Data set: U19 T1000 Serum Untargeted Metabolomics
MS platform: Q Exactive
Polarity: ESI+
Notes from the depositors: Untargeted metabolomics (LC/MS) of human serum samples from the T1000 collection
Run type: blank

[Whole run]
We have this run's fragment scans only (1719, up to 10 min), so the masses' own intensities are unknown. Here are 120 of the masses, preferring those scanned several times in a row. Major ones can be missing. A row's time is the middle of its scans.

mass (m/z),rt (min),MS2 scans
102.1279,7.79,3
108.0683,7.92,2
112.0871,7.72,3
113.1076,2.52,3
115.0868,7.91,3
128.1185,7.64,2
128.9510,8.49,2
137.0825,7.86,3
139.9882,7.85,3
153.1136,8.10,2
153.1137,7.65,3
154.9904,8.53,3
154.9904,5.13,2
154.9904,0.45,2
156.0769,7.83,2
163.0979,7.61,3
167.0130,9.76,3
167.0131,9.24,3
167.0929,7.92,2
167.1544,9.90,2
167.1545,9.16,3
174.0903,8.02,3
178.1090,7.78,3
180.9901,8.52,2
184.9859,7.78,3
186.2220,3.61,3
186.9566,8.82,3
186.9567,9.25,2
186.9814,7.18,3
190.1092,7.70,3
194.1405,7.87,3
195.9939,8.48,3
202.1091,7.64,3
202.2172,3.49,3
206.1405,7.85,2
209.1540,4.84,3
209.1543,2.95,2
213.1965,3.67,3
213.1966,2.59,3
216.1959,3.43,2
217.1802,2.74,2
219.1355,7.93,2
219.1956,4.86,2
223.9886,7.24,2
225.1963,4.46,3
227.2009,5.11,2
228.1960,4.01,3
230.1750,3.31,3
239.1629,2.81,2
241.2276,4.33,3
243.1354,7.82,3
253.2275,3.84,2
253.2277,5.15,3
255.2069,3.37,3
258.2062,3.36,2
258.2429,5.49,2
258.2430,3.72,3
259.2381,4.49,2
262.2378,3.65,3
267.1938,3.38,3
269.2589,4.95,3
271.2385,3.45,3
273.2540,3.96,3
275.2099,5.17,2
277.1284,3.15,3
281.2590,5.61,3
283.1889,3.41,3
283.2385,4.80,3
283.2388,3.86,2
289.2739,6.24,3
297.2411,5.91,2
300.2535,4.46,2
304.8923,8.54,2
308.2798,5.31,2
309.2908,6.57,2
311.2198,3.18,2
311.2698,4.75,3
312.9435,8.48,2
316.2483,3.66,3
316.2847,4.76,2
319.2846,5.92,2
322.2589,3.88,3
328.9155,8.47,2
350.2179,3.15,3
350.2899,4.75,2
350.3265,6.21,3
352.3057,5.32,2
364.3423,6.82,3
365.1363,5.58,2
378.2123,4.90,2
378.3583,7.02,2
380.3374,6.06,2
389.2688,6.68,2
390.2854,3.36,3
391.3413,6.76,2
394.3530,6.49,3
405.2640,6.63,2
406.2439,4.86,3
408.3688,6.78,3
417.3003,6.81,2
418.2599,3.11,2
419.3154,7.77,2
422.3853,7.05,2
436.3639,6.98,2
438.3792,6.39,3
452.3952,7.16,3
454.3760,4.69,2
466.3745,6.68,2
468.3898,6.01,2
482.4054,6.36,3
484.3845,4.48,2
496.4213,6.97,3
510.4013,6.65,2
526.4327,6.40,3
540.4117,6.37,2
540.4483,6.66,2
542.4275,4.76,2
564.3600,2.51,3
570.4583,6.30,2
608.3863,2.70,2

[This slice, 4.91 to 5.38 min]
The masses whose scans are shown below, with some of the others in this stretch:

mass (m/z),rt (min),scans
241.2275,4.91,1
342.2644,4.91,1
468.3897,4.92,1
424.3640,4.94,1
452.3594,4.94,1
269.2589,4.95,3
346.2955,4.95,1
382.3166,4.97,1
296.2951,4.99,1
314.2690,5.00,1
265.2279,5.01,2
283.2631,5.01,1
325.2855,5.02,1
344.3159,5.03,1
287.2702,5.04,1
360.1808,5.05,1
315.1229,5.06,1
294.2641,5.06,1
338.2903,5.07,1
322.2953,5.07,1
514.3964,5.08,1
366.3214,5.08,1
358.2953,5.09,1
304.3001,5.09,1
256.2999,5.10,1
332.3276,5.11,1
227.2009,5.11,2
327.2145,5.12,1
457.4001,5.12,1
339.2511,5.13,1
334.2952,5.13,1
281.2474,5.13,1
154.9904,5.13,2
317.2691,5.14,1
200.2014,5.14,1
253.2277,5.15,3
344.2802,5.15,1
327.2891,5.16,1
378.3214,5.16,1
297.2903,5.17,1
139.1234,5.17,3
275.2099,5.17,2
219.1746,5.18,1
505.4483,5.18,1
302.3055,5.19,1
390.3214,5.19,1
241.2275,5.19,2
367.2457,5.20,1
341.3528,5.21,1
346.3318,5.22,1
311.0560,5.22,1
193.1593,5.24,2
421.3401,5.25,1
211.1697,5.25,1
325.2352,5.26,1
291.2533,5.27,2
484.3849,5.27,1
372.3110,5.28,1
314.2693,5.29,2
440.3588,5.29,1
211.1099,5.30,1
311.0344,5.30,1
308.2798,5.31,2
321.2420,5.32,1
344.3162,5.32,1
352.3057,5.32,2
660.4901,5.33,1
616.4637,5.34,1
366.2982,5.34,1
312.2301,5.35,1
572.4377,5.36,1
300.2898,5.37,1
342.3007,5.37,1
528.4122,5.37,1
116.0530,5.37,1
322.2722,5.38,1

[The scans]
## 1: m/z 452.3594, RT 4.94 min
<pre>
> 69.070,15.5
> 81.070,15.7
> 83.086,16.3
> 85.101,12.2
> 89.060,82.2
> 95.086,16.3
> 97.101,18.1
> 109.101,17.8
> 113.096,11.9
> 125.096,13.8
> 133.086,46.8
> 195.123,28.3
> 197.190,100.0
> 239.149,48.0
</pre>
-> Likely formula C23H46O7 ([M+NH4]+, ion C23H50NO7+). (p = 0.90).
Peak formulas, by exact mass:
  m/z 69.070 C5H9+
  m/z 81.070 C6H9+
  m/z 83.086 C6H11+
  m/z 85.101 C6H13+
  m/z 89.060 C4H9O2+
  m/z 95.086 C7H11+
  m/z 97.101 C7H13+
  m/z 109.101 C8H13+
  m/z 113.096 C7H13O+
  m/z 125.096 C8H13O+
  m/z 133.086 C6H13O3+
  m/z 195.123 C8H19O5+
  m/z 197.190 C13H25O+
  m/z 239.149 C10H23O6+

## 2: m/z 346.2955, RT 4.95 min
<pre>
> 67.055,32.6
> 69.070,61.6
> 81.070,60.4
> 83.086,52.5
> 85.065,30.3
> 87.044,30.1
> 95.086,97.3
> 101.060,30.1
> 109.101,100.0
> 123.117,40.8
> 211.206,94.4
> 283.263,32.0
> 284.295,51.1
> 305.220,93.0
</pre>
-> Composition C19H40NO4+; not identified further. (p = 0.95).
Peak formulas, by exact mass:
  m/z 67.055 C5H7+
  m/z 69.070 C5H9+
  m/z 81.070 C6H9+
  m/z 83.086 C6H11+
  m/z 85.065 C5H9O+
  m/z 87.044 C4H7O2+
  m/z 95.086 C7H11+
  m/z 101.060 C5H9O2+
  m/z 109.101 C8H13+
  m/z 123.117 C9H15+
  m/z 211.206 C14H27O+
  m/z 283.263 C18H35O2+
  m/z 284.295 C18H38NO+

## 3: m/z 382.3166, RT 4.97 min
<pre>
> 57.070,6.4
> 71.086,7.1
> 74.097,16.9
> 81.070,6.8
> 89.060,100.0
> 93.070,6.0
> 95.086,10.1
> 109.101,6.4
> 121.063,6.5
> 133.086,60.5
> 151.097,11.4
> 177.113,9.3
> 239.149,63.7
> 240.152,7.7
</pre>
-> Likely formula C19H40O6 ([M+NH4]+, ion C19H44NO6+). (p = 0.98).
Candidates for C19H40O6 [M+NH4]+, with the chance of each:
  CCCCCCCC(C)OCCOCCOCCOCCOCCO: 18%
  3,6,9,12,15-Pentaoxatetracosan-1-ol, CCCCCCCCCOCCOCCOCCOCCOCCO: 6%
  CCCCCCC(CC)OCCOCCOCCOCCOCCO: 5%
  other: 71%
Peak formulas, by exact mass:
  m/z 57.070 C4H9+
  m/z 71.086 C5H11+
  m/z 81.070 C6H9+
  m/z 89.060 C4H9O2+
  m/z 93.070 C7H9+
  m/z 95.086 C7H11+
  m/z 109.101 C8H13+
  m/z 133.086 C6H13O3+
  m/z 151.097 C6H15O4+
  m/z 177.113 C8H17O4+
  m/z 239.149 C10H23O6+

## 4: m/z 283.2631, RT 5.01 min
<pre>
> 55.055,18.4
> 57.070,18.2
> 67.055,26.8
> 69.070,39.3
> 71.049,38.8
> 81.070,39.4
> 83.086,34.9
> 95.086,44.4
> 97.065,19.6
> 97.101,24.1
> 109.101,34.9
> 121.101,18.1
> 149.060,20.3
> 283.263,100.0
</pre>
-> Composition C18H35O2+; not identified further. (p = 1.00).
Peak formulas, by exact mass:
  m/z 55.055 C4H7+
  m/z 57.070 C4H9+
  m/z 67.055 C5H7+
  m/z 69.070 C5H9+
  m/z 71.049 C4H7O+
  m/z 81.070 C6H9+
  m/z 83.086 C6H11+
  m/z 95.086 C7H11+
  m/z 97.065 C6H9O+
  m/z 97.101 C7H13+
  m/z 109.101 C8H13+
  m/z 121.101 C9H13+
  m/z 283.263 C18H35O2+ (precursor)

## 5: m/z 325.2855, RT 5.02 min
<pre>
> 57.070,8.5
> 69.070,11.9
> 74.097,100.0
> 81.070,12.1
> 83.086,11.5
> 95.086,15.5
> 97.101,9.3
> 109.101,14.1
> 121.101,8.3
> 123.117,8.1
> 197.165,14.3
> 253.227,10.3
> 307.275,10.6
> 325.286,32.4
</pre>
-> Formula only (level 4): ion C19H37N2O2+; adduct uncertain.
Peak formulas, by exact mass:
  m/z 57.070 C4H9+
  m/z 69.070 C5H9+
  m/z 74.097 C4H12N+
  m/z 81.070 C6H9+
  m/z 83.086 C6H11+
  m/z 95.086 C7H11+
  m/z 97.101 C7H13+
  m/z 109.101 C8H13+
  m/z 121.101 C9H13+
  m/z 123.117 C9H15+
  m/z 197.165 C11H21N2O+
  m/z 253.227 C15H29N2O+
  m/z 307.275 C19H35N2O+
  m/z 325.286 C19H37N2O2+ (precursor)

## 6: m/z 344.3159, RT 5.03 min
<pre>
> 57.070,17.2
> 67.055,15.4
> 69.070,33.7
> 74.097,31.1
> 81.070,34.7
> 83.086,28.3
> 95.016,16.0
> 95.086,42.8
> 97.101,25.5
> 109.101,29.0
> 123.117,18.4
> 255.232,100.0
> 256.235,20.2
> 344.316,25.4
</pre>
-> Composition C20H42NO3+; not identified further. (p = 0.99).
Peak formulas, by exact mass:
  m/z 57.070 C4H9+
  m/z 67.055 C5H7+
  m/z 69.070 C5H9+
  m/z 81.070 C6H9+
  m/z 83.086 C6H11+
  m/z 95.086 C7H11+
  m/z 97.101 C7H13+
  m/z 109.101 C8H13+
  m/z 123.117 C9H15+
  m/z 255.232 C16H31O2+
  m/z 344.316 C20H42NO3+ (precursor)

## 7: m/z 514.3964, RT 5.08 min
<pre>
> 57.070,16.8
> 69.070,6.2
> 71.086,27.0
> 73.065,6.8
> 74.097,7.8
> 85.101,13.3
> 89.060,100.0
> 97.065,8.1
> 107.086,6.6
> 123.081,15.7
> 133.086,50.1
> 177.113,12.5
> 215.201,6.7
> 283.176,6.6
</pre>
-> Likely formula C25H52O9 ([M+NH4]+, ion C25H56NO9+). (p = 0.92). Likely class: Organooxygen compounds.
Candidates for C25H52O9 [M+NH4]+, with the chance of each:
  CCCCCCCCCOCCOCCOCCOCCOCCOCCOCCOCCO: 46%
  CC(C)CCCCCCOCCOCCOCCOCCOCCOCCOCCOCCO (in silico): 3%
  other: 51%
Peak formulas, by exact mass:
  m/z 57.070 C4H9+
  m/z 69.070 C5H9+
  m/z 71.086 C5H11+
  m/z 73.065 C4H9O+
  m/z 85.101 C6H13+
  m/z 89.060 C4H9O2+
  m/z 97.065 C6H9O+
  m/z 107.086 C8H11+
  m/z 123.081 C8H11O+
  m/z 133.086 C6H13O3+
  m/z 177.113 C8H17O4+
  m/z 215.201 C13H27O2+
  m/z 283.176 C12H27O7+

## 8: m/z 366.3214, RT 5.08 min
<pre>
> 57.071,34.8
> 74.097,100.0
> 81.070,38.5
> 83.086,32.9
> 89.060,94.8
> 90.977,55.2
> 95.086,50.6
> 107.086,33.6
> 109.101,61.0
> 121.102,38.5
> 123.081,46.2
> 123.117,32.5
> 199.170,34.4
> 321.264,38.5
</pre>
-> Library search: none. Formula: undetermined. Mass differences fit C2H7N to 321.264. By mass alone: 123.117 C9H15+, 123.081 C8H11O+, 121.102 C9H13+, 109.101 C8H13+, 107.086 C8H11+, 95.086 C7H11+, 89.060 C4H9O2+, 83.086 C6H11+, 81.070 C6H9+, 74.097 C4H12N+, 57.071 C4H9+. Often a marker: 89.060 (polyethylene glycol unit); isomers are possible.

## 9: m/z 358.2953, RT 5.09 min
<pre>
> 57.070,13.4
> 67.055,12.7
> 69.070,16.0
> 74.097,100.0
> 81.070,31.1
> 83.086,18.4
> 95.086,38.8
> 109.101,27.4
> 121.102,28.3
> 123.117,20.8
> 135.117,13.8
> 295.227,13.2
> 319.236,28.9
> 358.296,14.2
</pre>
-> Best ion formula, uncertain: C20H40NO4+. (p = 0.74).
Peak formulas, by exact mass:
  m/z 57.070 C4H9+
  m/z 67.055 C5H7+
  m/z 69.070 C5H9+
  m/z 74.097 C4H12N+
  m/z 81.070 C6H9+
  m/z 83.086 C6H11+
  m/z 95.086 C7H11+
  m/z 109.101 C8H13+
  m/z 121.102 C9H13+
  m/z 123.117 C9H15+
  m/z 135.117 C10H15+
  m/z 295.227 C18H31O3+
  m/z 358.296 C20H40NO4+ (precursor)

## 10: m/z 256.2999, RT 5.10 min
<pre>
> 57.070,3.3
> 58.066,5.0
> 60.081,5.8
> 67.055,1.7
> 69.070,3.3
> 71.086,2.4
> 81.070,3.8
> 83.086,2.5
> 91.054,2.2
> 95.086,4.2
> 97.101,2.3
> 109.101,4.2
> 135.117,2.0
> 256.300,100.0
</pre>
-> Composition C17H38N+; not identified further.

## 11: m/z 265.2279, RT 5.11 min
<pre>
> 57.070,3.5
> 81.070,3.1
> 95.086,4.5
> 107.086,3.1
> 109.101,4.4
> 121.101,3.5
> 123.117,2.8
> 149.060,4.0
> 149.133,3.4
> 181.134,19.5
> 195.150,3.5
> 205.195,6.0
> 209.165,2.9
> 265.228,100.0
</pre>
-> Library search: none. Formula candidates: C16H29N2O+, score 0.47. Mass differences fit C4H8 to 209.165. By mass alone: 149.133 C11H17+, 123.117 C9H15+, 121.101 C9H13+, 109.101 C8H13+, 107.086 C8H11+, 95.086 C7H11+, 81.070 C6H9+, 57.070 C4H9+.

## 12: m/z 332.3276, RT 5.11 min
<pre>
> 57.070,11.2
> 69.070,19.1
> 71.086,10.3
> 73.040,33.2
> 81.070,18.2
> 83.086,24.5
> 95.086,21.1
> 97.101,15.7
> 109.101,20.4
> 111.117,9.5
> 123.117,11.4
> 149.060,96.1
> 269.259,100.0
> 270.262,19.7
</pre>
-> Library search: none. Formula: undetermined. By mass alone: 123.117 C9H15+, 111.117 C8H15+, 109.101 C8H13+, 97.101 C7H13+, 95.086 C7H11+, 83.086 C6H11+, 81.070 C6H9+, 73.040 C2H5N2O+, 71.086 C5H11+, 69.070 C5H9+, 57.070 C4H9+.

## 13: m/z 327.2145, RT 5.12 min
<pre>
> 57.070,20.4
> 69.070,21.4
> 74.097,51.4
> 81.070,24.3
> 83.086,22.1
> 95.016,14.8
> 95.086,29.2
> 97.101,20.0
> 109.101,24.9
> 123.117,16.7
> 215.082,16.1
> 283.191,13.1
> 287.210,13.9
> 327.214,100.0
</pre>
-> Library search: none. Formula: undetermined. By mass alone: 123.117 C9H15+, 109.101 C8H13+, 97.101 C7H13+, 95.086 C7H11+, 83.086 C6H11+, 81.070 C6H9+, 74.097 C4H12N+, 69.070 C5H9+, 57.070 C4H9+.

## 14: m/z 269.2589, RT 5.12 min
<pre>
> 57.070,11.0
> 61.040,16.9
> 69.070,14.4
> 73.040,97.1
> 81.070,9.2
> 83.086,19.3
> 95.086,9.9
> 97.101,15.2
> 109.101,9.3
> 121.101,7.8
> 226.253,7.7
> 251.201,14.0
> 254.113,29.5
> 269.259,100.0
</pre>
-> Likely formula C16H32N2O ([M+H]+, ion C16H33N2O+). (p = 0.78).
Peak formulas, by exact mass:
  m/z 57.070 C4H9+
  m/z 69.070 C5H9+
  m/z 73.040 C2H5N2O+
  m/z 81.070 C6H9+
  m/z 83.086 C6H11+
  m/z 95.086 C7H11+
  m/z 97.101 C7H13+
  m/z 109.101 C8H13+
  m/z 121.101 C9H13+
  m/z 226.253 C15H32N+
  m/z 269.259 C16H33N2O+ (precursor)

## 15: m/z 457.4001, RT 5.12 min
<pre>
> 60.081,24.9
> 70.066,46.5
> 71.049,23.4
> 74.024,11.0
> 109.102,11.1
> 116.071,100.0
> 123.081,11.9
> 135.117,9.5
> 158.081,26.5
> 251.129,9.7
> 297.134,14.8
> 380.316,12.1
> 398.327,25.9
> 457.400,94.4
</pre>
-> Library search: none. Formula candidates: C26H53N2O4+, score 0.55. Top candidate: [M+H]+ of C26H52N2O4. Under C26H53N2O4+: peaks explained: 398.327 C23H44NO4+, 380.316 C23H42NO3+, 158.081 C7H12NO3+, 135.117 C10H15+, 123.081 C8H11O+, 116.071 C5H10NO2+, 109.102 C8H13+, 74.024 C2H4NO2+, 71.049 C4H7O+, 70.066 C4H8N+, 60.081 C3H10N+. Mass differences fit C3H9N to 398.327.

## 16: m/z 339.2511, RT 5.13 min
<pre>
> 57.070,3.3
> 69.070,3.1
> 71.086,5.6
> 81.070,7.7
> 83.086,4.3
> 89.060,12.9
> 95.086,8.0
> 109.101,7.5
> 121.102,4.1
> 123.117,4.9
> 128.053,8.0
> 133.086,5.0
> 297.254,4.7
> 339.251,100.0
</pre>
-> Likely 9,10-Dihydroxystearic acid, CCCCCCCCC(O)C(O)CCCCCCCC(=O)O or a close isomer (C18H36O4, [M+Na]+). (p = 0.84). Likely class: Fatty Acyls. This ion alone may not settle the call.
Peak formulas, by exact mass:
  m/z 57.070 C4H9+
  m/z 69.070 C5H9+
  m/z 71.086 C5H11+
  m/z 81.070 C6H9+
  m/z 83.086 C6H11+
  m/z 95.086 C7H11+
  m/z 109.101 C8H13+
  m/z 121.102 C9H13+
  m/z 123.117 C9H15+
  m/z 339.251 C18H36NaO4+ (precursor)

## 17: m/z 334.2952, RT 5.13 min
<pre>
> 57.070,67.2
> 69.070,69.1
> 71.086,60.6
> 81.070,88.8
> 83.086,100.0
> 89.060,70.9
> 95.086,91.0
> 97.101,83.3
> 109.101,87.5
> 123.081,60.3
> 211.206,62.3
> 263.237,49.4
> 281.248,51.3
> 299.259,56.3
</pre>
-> Elutes with scan 16, and the two masses fit one molecule, C18H36O4, as [M+Na]+ there and [M+NH4]+ here. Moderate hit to 9,10-Dihydroxystearic acid, CCCCCCCCC(O)C(O)CCCCCCCC(=O)O; C18H36O4 as [M+NH4]+. The formula is firmer than the structure. In shorthand, FA 18:0;O2. Branching and double-bond position are not determined by this spectrum.
Peak formulas, by exact mass:
  m/z 57.070 C4H9+
  m/z 69.070 C5H9+
  m/z 71.086 C5H11+
  m/z 81.070 C6H9+
  m/z 83.086 C6H11+
  m/z 95.086 C7H11+
  m/z 97.101 C7H13+
  m/z 109.101 C8H13+
  m/z 263.237 C18H31O+
  m/z 281.248 C18H33O2+
  m/z 299.259 C18H35O3+

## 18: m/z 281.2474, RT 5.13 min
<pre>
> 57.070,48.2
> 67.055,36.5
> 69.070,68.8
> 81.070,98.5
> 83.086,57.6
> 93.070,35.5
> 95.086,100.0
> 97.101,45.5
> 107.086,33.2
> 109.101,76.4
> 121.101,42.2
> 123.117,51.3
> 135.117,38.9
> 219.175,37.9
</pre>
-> Composition C18H33O2+; not identified further. (p = 1.00).
Peak formulas, by exact mass:
  m/z 57.070 C4H9+
  m/z 67.055 C5H7+
  m/z 69.070 C5H9+
  m/z 81.070 C6H9+
  m/z 83.086 C6H11+
  m/z 93.070 C7H9+
  m/z 95.086 C7H11+
  m/z 97.101 C7H13+
  m/z 107.086 C8H11+
  m/z 109.101 C8H13+
  m/z 121.101 C9H13+
  m/z 123.117 C9H15+
  m/z 135.117 C10H15+
  m/z 219.175 C15H23O+

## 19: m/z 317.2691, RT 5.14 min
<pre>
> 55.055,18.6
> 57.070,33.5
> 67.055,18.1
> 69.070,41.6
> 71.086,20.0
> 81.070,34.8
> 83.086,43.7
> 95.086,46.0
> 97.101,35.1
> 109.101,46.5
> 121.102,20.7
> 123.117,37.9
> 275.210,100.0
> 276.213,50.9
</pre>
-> Appears at about the same time as scan 16, and together they fit one molecule, C18H36O4, as [M+Na]+ there and [M+H]+ here. So this ion is probably C18H37O4+.
Peak formulas, by exact mass:
  m/z 55.055 C4H7+
  m/z 57.070 C4H9+
  m/z 67.055 C5H7+
  m/z 69.070 C5H9+
  m/z 71.086 C5H11+
  m/z 81.070 C6H9+
  m/z 83.086 C6H11+
  m/z 95.086 C7H11+
  m/z 97.101 C7H13+
  m/z 109.101 C8H13+
  m/z 121.102 C9H13+
  m/z 123.117 C9H15+

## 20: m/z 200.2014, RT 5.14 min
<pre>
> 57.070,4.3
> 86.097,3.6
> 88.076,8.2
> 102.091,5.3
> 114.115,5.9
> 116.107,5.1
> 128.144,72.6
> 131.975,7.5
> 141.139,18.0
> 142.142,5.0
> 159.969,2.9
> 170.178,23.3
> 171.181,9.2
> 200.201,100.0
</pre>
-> Likely formula C12H25NO ([M+H]+, ion C12H26NO+). (p = 0.93).
Peak formulas, by exact mass:
  m/z 57.070 C4H9+
  m/z 86.097 C5H12N+
  m/z 88.076 C4H10NO+
  m/z 102.091 C5H12NO+
  m/z 116.107 C6H14NO+
  m/z 128.144 C8H18N+
  m/z 200.201 C12H26NO+ (precursor)

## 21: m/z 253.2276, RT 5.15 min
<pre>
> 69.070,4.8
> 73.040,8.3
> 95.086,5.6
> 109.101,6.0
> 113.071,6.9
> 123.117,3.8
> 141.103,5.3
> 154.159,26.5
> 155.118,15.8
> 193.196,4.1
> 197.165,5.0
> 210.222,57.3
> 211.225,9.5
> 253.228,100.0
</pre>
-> Best ion formula, uncertain: C15H29N2O+. (p = 0.68).
Peak formulas, by exact mass:
  m/z 69.070 C5H9+
  m/z 73.040 C2H5N2O+
  m/z 95.086 C7H11+
  m/z 109.101 C8H13+
  m/z 113.071 C5H9N2O+
  m/z 123.117 C9H15+
  m/z 141.103 C7H13N2O+
  m/z 154.159 C10H20N+
  m/z 155.118 C8H15N2O+
  m/z 193.196 C14H25+
  m/z 197.165 C11H21N2O+
  m/z 210.222 C14H28N+
  m/z 253.228 C15H29N2O+ (precursor)

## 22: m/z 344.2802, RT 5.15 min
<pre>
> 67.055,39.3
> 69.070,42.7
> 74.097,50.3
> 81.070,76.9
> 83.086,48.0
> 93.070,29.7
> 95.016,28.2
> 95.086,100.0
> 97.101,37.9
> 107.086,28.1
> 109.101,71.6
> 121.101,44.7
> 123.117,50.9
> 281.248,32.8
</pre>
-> Composition C19H38NO4+; not identified further. (p = 1.00).
Peak formulas, by exact mass:
  m/z 67.055 C5H7+
  m/z 69.070 C5H9+
  m/z 81.070 C6H9+
  m/z 83.086 C6H11+
  m/z 93.070 C7H9+
  m/z 95.086 C7H11+
  m/z 97.101 C7H13+
  m/z 107.086 C8H11+
  m/z 109.101 C8H13+
  m/z 121.101 C9H13+
  m/z 123.117 C9H15+
  m/z 281.248 C18H33O2+

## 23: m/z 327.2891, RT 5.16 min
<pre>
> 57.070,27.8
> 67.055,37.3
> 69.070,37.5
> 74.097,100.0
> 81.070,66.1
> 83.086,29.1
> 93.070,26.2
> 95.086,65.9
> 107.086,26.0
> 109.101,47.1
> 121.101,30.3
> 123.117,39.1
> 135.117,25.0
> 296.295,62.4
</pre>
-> Composition C20H39O3+; not identified further. (p = 0.99).
Peak formulas, by exact mass:
  m/z 57.070 C4H9+
  m/z 67.055 C5H7+
  m/z 69.070 C5H9+
  m/z 81.070 C6H9+
  m/z 83.086 C6H11+
  m/z 93.070 C7H9+
  m/z 95.086 C7H11+
  m/z 107.086 C8H11+
  m/z 109.101 C8H13+
  m/z 121.101 C9H13+
  m/z 123.117 C9H15+
  m/z 135.117 C10H15+

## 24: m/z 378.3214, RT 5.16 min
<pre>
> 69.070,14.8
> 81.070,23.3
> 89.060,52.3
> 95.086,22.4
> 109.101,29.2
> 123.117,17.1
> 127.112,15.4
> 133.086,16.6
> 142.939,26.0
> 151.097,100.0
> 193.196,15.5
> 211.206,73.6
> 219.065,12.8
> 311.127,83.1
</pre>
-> Likely formula C20H40O5 ([M+NH4]+, ion C20H44NO5+). (p = 0.92).
Peak formulas, by exact mass:
  m/z 69.070 C5H9+
  m/z 81.070 C6H9+
  m/z 95.086 C7H11+
  m/z 109.101 C8H13+
  m/z 123.117 C9H15+
  m/z 127.112 C8H15O+
  m/z 151.097 C6H15O4+
  m/z 193.196 C14H25+

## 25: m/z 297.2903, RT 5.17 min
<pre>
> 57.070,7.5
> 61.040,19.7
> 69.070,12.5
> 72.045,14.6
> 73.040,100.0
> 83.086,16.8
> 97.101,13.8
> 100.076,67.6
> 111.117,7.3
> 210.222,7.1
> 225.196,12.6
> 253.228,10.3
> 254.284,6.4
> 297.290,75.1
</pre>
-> [M+H]+ of C18H36N2O; a weak lead is [(Z)-heptadec-8-enyl]urea, CCCCCCCCC=CCCCCCCCNC(N)=O or something close to it. (p = 0.53).
Peak formulas, by exact mass:
  m/z 57.070 C4H9+
  m/z 69.070 C5H9+
  m/z 72.045 C3H6NO+
  m/z 73.040 C2H5N2O+
  m/z 83.086 C6H11+
  m/z 97.101 C7H13+
  m/z 100.076 C5H10NO+
  m/z 111.117 C8H15+
  m/z 210.222 C14H28N+
  m/z 225.196 C13H25N2O+
  m/z 253.228 C15H29N2O+
  m/z 254.284 C17H36N+
  m/z 297.290 C18H37N2O+ (precursor)

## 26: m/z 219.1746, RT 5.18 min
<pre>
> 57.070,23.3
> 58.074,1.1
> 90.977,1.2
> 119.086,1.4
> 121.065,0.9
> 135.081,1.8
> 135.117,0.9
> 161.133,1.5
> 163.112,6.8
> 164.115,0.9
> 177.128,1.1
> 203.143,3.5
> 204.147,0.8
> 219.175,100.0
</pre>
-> Composition C15H23O+; not identified further. (p = 1.00).
Peak formulas, by exact mass:
  m/z 57.070 C4H9+
  m/z 119.086 C9H11+
  m/z 135.081 C9H11O+
  m/z 161.133 C12H17+
  m/z 163.112 C11H15O+
  m/z 177.128 C12H17O+
  m/z 203.143 C14H19O+
  m/z 219.175 C15H23O+ (precursor)

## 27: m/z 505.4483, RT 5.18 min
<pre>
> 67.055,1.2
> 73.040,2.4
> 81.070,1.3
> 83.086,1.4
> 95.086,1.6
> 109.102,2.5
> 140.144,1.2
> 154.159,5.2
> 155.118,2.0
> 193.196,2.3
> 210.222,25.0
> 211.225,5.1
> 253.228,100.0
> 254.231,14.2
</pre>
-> Possibly a dimer of the ion at 253.228. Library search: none. Formula candidates: C30H57N4O2+, score 0.16. By mass alone: 154.159 C10H20N+.

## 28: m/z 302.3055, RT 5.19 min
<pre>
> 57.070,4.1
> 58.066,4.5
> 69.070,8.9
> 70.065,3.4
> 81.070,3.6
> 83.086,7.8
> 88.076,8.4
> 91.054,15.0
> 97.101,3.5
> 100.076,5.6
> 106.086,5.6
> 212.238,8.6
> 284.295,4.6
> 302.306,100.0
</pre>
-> Composition C18H40NO2+; not identified further. (p = 1.00).
Peak formulas, by exact mass:
  m/z 57.070 C4H9+
  m/z 69.070 C5H9+
  m/z 81.070 C6H9+
  m/z 83.086 C6H11+
  m/z 97.101 C7H13+
  m/z 212.238 C14H30N+
  m/z 284.295 C18H38NO+
  m/z 302.306 C18H40NO2+ (precursor)

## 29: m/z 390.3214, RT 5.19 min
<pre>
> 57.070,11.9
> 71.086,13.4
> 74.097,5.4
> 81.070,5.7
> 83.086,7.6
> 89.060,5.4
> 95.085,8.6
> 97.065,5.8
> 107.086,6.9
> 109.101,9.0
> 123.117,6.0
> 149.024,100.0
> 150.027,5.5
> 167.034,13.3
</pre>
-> Composition C21H44NO5+; not identified further. A better scan would help confirm this.

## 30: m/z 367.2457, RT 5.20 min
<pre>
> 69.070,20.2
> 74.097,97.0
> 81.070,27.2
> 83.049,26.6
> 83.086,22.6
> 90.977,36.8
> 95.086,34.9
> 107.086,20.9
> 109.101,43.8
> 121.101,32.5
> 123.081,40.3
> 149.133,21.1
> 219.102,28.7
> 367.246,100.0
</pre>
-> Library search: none. Formula: undetermined. By mass alone: 149.133 C11H17+, 123.081 C8H11O+, 121.101 C9H13+, 109.101 C8H13+, 107.086 C8H11+, 95.086 C7H11+, 83.086 C6H11+, 83.049 C5H7O+, 81.070 C6H9+, 74.097 C4H12N+, 69.070 C5H9+.

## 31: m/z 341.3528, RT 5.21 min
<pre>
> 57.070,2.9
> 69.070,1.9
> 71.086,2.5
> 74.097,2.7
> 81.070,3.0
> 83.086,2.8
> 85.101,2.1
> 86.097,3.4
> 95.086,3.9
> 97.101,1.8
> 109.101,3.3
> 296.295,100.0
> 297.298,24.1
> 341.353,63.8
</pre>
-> [M+H]+ of C21H44N2O; a weak lead is N-[3-(dimethylamino)propyl]hexadecanamide, CCCCCCCCCCCCCCCC(=O)NCCCN(C)C or something close to it. (p = 0.70).
Peak formulas, by exact mass:
  m/z 296.295 C19H38NO+
  m/z 341.353 C21H45N2O+ (precursor)

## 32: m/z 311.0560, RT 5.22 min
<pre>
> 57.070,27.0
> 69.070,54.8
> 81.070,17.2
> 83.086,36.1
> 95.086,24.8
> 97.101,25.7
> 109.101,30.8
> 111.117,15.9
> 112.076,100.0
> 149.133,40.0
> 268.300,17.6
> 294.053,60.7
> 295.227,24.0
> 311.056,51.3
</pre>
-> Best ion formula, uncertain: C12H16NaO6S+. (p = 0.54).
Candidates for C12H16O6S [M+Na]+, with the chance of each:
  OCC1OC(Sc2ccc(O)cc2)C(O)C(O)C1O: 41%
  other: 59%
Peak formulas, by exact mass:
  m/z 57.070 C4H9+
  m/z 69.070 C5H9+
  m/z 81.070 C6H9+
  m/z 83.086 C6H11+
  m/z 95.086 C7H11+
  m/z 97.101 C7H13+
  m/z 109.101 C8H13+
  m/z 111.117 C8H15+
  m/z 294.053 C12H15NaO5S+•
  m/z 311.056 C12H16NaO6S+ (precursor)

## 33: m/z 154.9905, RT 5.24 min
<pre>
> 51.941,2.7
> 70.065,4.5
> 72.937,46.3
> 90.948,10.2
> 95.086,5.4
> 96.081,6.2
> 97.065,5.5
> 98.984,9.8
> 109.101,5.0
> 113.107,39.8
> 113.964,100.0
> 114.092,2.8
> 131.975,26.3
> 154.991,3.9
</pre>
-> Reads as inorganic or metal-containing ion. (p = 0.80)

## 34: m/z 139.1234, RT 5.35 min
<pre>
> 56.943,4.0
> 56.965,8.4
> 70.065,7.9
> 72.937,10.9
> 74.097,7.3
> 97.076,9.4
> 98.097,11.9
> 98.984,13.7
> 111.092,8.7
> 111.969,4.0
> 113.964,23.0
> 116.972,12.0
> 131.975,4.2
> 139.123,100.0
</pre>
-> Best ion formula, uncertain: C8H15N2+. A better scan would help confirm this.

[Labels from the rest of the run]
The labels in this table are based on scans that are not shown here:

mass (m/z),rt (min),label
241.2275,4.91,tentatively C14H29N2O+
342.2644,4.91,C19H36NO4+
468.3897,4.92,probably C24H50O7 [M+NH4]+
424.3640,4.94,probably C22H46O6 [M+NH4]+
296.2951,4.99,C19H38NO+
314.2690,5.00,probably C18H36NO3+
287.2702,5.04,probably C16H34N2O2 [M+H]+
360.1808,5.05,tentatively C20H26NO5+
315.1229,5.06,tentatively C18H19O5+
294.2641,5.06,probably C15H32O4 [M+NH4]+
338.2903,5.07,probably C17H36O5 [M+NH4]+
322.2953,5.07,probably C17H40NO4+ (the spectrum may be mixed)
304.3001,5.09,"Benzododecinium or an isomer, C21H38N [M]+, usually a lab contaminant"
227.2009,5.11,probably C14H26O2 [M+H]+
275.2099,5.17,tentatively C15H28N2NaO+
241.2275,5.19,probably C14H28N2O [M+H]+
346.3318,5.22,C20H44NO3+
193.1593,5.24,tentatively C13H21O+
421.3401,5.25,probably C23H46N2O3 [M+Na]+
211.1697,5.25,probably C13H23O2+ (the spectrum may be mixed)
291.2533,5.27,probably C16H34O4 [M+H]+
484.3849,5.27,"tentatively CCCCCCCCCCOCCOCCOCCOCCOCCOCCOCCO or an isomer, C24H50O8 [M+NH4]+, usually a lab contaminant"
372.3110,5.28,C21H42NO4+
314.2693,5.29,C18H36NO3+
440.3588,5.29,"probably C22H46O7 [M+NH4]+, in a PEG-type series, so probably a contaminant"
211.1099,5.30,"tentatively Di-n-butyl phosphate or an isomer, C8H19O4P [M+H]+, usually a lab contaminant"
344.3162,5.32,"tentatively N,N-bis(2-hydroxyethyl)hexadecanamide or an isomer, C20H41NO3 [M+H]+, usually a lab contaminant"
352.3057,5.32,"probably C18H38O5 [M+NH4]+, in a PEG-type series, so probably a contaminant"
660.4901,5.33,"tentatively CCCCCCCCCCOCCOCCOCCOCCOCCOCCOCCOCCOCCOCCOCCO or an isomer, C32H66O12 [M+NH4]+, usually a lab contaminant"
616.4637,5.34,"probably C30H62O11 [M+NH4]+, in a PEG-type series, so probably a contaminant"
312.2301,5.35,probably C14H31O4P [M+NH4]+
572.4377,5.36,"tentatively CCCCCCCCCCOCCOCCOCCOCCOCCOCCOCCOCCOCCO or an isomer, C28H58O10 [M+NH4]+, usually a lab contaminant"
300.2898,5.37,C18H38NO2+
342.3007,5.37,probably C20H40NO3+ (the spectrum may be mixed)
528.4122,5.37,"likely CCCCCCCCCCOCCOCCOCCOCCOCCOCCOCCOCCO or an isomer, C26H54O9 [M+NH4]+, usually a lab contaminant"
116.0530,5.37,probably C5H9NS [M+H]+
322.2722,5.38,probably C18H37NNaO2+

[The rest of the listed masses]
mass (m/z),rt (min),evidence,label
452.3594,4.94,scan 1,probably C23H46O7 [M+NH4]+
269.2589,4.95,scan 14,probably C16H32N2O [M+H]+
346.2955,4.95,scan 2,C19H40NO4+
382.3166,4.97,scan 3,probably C19H40O6 [M+NH4]+
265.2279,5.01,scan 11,unknown
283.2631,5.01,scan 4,C18H35O2+
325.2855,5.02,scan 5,C19H37N2O2+
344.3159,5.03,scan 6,C20H42NO3+
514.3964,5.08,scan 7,probably C25H52O9 [M+NH4]+
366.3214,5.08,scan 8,unknown
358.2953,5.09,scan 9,tentatively C20H40NO4+
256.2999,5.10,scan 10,probably C17H38N+
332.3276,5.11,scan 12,unknown
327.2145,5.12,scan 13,unknown
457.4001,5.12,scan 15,unknown
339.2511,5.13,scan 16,"likely 9,10-Dihydroxystearic acid or an isomer, C18H36O4 [M+Na]+"
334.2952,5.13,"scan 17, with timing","probably [M+NH4]+ of the molecule that gives 339.2511 (likely 9,10-Dihydroxystearic acid or an isomer)"
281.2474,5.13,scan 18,C18H33O2+
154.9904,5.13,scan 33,probably an inorganic or metal-containing ion
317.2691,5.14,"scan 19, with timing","probably [M+H]+ of the molecule that gives 339.2511 (likely 9,10-Dihydroxystearic acid or an isomer)"
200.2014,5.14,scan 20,probably C12H25NO [M+H]+
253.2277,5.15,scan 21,tentatively C15H29N2O+
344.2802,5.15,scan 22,C19H38NO4+
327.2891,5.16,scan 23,C20H39O3+
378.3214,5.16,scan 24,probably C20H40O5 [M+NH4]+
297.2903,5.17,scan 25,"tentatively [(Z)-heptadec-8-enyl]urea or an isomer, C18H36N2O [M+H]+"
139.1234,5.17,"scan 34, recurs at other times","tentatively C8H15N2+ (perhaps background, or a peak's tail)"
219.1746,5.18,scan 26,C15H23O+
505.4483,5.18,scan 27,unknown
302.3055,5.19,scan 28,C18H40NO2+
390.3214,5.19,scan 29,probably C21H44NO5+
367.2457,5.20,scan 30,unknown
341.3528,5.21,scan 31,"tentatively N-[3-(dimethylamino)propyl]hexadecanamide or an isomer, C21H44N2O [M+H]+, usually a lab contaminant"
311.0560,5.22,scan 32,tentatively C12H16NaO6S+
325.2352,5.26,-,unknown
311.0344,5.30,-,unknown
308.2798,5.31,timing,probably [M+NH4]+ of the molecule that gives 291.2533 (C16H34O4)
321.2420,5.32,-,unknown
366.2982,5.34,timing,"probably [M+Na]+ of the molecule that gives 344.3162 (tentatively N,N-bis(2-hydroxyethyl)hexadecanamide or an isomer), usually a lab contaminant"

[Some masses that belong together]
- At 5.13 min, 3 masses probably come from one molecule, likely 9,10-Dihydroxystearic acid or an isomer (C18H36O4): 339.2511 [M+Na]+, 317.2691 [M+H]+ and 334.2952 [M+NH4]+.
- At 5.27 min, 2 masses probably come from one molecule, C16H34O4: 291.2533 [M+H]+ and 308.2798 [M+NH4]+.
- At 5.32 min, 2 masses probably come from one molecule, tentatively N,N-bis(2-hydroxyethyl)hexadecanamide or an isomer (C20H41NO3), usually a lab contaminant: 344.3162 [M+H]+ and 366.2982 [M+Na]+.